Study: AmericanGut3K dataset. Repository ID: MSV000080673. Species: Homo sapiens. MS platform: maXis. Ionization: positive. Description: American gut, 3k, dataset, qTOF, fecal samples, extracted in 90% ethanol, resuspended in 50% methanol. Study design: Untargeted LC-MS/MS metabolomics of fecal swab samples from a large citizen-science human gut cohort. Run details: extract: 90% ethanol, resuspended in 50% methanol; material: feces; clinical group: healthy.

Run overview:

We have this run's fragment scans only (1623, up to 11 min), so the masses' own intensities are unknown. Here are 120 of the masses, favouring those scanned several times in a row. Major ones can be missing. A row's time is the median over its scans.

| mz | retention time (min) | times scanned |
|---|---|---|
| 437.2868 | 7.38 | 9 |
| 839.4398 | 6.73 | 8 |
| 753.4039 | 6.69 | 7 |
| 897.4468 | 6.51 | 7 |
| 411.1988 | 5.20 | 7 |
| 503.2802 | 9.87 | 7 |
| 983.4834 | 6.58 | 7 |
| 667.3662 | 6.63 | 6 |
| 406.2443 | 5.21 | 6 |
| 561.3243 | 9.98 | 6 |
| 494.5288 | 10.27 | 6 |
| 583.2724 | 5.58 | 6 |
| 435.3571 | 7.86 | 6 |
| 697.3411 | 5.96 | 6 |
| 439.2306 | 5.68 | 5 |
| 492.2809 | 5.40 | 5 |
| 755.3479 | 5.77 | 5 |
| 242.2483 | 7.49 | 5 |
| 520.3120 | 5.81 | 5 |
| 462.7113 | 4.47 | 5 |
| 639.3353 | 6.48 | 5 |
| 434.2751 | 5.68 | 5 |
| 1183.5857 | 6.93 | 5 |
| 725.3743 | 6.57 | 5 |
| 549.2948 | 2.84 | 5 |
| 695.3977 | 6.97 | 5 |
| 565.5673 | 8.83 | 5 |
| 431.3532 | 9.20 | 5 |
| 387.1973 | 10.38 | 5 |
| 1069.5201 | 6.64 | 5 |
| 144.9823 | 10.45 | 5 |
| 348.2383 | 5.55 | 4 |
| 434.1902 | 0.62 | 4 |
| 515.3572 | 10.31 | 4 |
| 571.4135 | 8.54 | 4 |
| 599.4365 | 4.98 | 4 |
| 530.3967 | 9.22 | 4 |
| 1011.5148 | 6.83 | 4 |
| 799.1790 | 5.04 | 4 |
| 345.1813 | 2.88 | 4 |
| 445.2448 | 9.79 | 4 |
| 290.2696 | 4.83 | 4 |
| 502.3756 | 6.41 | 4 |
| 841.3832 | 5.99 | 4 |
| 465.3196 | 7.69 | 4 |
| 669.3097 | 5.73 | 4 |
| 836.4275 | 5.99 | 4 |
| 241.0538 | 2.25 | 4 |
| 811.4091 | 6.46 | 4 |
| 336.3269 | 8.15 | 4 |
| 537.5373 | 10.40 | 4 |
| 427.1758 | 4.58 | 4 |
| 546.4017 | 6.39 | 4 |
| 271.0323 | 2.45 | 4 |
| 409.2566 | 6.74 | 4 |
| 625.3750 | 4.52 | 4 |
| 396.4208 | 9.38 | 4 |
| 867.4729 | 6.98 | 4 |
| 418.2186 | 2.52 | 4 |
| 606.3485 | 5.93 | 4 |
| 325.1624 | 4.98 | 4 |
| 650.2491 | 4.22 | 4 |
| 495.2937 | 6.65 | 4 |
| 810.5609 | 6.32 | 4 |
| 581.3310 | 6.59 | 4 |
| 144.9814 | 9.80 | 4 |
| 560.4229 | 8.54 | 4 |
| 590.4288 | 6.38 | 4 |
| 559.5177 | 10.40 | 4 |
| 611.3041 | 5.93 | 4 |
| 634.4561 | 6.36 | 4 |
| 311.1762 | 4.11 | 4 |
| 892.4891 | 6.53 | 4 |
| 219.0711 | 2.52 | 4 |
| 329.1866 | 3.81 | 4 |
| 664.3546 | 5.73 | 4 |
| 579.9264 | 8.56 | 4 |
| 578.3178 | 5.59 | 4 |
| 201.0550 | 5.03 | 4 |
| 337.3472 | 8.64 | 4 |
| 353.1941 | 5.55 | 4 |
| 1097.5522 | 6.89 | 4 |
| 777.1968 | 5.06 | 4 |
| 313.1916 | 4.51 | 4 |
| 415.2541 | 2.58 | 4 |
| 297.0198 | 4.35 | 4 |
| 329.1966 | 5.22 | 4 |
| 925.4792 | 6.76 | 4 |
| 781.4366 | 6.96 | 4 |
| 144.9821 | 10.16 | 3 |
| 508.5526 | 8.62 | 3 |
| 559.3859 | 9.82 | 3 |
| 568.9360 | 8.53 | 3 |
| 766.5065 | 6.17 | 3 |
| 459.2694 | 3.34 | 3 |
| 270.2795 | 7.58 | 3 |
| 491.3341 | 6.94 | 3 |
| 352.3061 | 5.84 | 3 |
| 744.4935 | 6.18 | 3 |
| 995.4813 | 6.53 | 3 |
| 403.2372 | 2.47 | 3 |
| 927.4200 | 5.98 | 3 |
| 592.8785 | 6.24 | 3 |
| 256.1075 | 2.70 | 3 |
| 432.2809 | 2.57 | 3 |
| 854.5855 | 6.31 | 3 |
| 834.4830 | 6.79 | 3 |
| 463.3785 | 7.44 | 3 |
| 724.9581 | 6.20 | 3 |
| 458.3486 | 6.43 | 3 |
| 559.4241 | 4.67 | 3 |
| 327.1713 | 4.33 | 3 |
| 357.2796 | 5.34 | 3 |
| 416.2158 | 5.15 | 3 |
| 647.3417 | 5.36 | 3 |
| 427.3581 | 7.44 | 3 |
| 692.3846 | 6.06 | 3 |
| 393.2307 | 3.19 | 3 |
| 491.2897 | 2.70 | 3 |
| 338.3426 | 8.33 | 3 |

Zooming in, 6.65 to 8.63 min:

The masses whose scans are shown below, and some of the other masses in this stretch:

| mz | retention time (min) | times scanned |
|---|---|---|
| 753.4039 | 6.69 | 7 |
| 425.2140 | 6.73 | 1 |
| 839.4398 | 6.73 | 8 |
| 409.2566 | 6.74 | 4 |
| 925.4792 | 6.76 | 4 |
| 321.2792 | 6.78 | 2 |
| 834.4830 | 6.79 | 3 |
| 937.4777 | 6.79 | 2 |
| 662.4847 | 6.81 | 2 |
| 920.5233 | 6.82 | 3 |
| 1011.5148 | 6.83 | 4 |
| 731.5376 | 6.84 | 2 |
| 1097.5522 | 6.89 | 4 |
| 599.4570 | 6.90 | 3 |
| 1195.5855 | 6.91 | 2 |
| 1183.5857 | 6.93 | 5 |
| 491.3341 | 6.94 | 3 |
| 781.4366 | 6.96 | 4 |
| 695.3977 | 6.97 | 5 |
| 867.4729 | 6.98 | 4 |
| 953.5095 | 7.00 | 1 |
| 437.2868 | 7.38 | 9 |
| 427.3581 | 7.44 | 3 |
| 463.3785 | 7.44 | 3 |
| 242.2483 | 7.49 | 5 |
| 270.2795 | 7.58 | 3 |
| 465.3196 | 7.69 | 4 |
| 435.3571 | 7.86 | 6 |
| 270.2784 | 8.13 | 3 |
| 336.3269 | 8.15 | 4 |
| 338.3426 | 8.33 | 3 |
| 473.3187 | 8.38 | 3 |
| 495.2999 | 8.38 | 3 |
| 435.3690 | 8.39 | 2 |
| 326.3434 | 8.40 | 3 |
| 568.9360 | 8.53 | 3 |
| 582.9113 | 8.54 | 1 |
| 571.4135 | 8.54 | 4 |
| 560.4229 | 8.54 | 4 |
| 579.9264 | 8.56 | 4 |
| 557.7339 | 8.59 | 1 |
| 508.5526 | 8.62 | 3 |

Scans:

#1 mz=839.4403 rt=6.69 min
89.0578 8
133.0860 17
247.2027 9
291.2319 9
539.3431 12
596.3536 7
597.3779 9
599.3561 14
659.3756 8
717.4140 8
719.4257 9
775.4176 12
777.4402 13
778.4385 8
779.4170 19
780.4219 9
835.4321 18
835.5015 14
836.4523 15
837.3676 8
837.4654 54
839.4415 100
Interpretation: Mass differences fit C2H4O2 to 779.4170, C6H12O6 to 659.3756. Best ion formula, uncertain: C41H68NaO16+. A better scan would help confirm this. (p = 0.79)

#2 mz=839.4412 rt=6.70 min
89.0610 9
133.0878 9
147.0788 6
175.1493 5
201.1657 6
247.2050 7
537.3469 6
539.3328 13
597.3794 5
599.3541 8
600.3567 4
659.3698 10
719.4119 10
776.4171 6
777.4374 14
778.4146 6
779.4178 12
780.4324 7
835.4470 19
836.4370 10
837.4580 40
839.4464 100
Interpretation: Mass differences fit C2H4O2 to 779.4178.

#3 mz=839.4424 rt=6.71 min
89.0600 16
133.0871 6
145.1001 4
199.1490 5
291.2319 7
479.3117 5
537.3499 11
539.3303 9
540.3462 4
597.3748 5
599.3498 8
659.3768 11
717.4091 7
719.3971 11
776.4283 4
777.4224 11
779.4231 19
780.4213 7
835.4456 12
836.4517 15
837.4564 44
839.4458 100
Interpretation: Mass differences fit C2H4O2 to 779.4231, C6H12O6 to 659.3768. Low-mass fragments fit 145.1001 C11H13+, 89.0600 C4H9O2+. Commonly read as 89.0600 (polyethylene glycol unit), though other structures fit.

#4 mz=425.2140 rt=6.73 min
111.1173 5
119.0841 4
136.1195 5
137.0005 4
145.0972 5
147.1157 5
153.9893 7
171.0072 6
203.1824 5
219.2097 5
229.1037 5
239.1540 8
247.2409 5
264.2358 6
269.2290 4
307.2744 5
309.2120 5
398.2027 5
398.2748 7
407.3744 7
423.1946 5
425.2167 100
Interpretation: Peaks explained: 229.1037 C9H18NaO5+, 219.2097 C16H27+, 147.1157 C11H15+, 111.1173 C8H15+. Best ion formula, uncertain: C20H34NaO8+.

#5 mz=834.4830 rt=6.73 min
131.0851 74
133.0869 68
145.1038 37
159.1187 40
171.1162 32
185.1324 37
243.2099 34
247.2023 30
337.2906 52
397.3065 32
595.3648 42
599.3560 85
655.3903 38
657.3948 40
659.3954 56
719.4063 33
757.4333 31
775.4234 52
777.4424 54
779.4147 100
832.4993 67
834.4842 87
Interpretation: Best ion formula, uncertain: C41H72NO16+. This ion alone may not settle the call.

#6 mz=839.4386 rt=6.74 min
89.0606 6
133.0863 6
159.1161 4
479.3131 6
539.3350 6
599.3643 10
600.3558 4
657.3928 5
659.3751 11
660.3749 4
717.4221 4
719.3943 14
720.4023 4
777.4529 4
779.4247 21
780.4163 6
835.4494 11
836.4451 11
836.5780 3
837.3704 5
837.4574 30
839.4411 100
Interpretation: Mass differences fit C6H12O6 to 659.3751. Best ion formula, uncertain: C41H68NaO16+. A better scan would help confirm this. (p = 0.78)

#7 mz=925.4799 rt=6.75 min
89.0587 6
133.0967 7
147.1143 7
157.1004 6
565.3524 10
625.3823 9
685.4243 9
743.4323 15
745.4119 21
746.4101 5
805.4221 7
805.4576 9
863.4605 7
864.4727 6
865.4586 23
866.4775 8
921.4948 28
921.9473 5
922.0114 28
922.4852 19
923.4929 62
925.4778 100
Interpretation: Mass differences fit C2H4O2 to 865.4586, C6H12O6 to 745.4119. Best ion formula, uncertain: C45H74NaO18+. A better scan would help confirm this.

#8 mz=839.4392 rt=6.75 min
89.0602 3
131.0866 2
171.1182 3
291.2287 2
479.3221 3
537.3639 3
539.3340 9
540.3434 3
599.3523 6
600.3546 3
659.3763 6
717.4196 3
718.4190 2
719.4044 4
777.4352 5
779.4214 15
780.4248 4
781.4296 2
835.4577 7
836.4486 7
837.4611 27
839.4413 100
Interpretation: Mass differences fit C6H12O6 to 659.3763. Best ion formula, uncertain: C41H68NaO16+. A better scan would help confirm this. (p = 0.79)

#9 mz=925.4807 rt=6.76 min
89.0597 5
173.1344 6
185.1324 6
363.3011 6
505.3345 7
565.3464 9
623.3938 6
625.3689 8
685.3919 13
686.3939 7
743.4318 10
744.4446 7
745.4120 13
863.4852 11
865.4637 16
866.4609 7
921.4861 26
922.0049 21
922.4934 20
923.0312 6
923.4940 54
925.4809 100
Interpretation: Mass differences fit C6H12O6 to 745.4120. Best ion formula, uncertain: C45H74NaO18+. A better scan would help confirm this.

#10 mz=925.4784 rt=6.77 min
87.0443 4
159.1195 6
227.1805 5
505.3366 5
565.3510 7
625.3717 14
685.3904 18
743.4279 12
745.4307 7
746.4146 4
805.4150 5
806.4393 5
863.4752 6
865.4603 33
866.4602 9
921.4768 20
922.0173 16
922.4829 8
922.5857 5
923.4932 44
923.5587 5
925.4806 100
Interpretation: Best ion formula, uncertain: C45H74NaO18+. A better scan would help confirm this. (p = 0.76)

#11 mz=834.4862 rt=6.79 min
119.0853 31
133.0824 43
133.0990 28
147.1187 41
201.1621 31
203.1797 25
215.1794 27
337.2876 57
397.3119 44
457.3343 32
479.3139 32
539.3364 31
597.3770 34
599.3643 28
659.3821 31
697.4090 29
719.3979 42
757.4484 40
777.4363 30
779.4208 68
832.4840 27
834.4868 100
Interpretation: Best ion formula, uncertain: C41H72NO16+.

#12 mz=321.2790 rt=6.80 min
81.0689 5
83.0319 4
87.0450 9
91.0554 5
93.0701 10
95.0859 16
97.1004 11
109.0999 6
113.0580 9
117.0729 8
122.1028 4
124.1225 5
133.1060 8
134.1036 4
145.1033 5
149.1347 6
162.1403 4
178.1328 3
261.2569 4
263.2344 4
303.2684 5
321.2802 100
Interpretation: Mass differences fit H2O to 303.2684, C2H4O2 to 261.2569. Fragment formulas: 303.2684 C21H35O+, 109.0999 C8H13+, 97.1004 C7H13+, 95.0859 C7H11+, 93.0701 C7H9+, 81.0689 C6H9+. The ion is C21H37O2+.

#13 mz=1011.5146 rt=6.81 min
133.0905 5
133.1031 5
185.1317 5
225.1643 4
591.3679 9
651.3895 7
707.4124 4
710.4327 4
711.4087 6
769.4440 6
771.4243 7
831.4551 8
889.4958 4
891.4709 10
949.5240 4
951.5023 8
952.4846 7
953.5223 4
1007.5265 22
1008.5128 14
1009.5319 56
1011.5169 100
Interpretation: Best ion formula, uncertain: C49H80NaO20+. A better scan would help confirm this.

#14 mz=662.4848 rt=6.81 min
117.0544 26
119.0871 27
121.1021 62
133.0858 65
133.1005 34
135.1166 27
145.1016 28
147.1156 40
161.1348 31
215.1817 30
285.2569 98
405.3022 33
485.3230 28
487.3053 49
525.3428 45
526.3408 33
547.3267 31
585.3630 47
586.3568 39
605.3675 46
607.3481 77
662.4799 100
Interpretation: Low-mass fragments fit 145.1016 C11H13+, 135.1166 C10H15+, 117.0544 C5H9O3+.

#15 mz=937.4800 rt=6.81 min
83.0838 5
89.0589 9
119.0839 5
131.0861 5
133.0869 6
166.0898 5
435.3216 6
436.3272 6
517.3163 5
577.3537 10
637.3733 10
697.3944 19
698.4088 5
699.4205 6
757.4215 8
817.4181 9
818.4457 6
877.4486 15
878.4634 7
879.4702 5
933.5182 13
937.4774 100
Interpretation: Best ion formula, uncertain: C46H74NaO18+. A better scan would help confirm this. (p = 0.68)

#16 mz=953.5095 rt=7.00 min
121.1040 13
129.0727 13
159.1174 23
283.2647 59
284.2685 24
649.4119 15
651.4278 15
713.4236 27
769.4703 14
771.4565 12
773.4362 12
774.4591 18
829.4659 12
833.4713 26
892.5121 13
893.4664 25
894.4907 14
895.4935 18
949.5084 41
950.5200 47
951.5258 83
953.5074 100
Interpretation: Low-mass fragments fit 159.1174 C12H15+.

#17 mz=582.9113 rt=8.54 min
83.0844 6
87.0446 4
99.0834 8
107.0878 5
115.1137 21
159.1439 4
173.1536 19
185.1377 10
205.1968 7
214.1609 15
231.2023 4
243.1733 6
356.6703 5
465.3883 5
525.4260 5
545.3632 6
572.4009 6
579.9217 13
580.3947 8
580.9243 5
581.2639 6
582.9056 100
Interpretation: Low-mass fragments fit 173.1536 C10H21O2+, 87.0446 C4H7O2+, 83.0844 C6H11+.

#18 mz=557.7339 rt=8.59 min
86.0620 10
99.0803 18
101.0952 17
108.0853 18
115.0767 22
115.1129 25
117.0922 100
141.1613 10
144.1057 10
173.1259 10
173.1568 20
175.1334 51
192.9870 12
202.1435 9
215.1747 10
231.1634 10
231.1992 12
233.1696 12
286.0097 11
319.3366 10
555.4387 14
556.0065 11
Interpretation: Unknown.

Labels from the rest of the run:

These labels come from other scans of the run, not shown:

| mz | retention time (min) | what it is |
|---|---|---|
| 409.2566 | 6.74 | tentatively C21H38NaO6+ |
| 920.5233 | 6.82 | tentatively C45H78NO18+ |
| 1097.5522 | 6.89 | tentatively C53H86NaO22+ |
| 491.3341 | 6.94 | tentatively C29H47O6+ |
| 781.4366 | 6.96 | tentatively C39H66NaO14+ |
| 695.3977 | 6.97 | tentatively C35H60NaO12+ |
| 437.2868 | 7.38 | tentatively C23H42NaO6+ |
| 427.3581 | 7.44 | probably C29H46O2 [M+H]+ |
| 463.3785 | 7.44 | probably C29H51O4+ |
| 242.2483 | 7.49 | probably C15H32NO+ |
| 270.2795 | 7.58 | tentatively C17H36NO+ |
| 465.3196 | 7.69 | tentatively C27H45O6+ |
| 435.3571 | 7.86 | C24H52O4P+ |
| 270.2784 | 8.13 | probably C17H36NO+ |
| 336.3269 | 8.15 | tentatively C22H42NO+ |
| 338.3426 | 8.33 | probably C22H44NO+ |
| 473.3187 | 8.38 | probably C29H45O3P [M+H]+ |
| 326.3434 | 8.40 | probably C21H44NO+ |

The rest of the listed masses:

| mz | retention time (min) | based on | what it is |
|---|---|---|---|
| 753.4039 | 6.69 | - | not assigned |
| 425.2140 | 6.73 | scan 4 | tentatively C20H34NaO8+ |
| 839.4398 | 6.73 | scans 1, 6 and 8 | tentatively C41H68NaO16+ |
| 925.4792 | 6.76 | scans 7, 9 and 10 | tentatively C45H74NaO18+ |
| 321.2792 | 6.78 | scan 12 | probably C21H37O2+ |
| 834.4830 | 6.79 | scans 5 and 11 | tentatively C41H72NO16+ |
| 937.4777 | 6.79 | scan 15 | tentatively C46H74NaO18+ |
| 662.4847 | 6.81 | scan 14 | not assigned |
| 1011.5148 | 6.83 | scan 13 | tentatively C49H80NaO20+ |
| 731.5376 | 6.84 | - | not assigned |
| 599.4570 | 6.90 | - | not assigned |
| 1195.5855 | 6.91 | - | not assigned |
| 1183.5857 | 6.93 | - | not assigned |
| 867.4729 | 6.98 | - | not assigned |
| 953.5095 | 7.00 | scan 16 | not assigned |
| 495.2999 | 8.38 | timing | probably [M+Na]+ of the molecule that gives 473.3187 (C29H45O3P) |
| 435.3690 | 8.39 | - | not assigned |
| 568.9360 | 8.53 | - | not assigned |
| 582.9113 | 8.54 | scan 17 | not assigned |
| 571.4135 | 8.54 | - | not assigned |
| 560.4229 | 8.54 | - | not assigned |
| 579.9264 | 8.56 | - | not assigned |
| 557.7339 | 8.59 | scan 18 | not assigned |
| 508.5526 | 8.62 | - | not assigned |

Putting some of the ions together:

- At 8.38 min, 2 masses probably come from one molecule, C29H45O3P: 473.3187 [M+H]+ and 495.2999 [M+Na]+.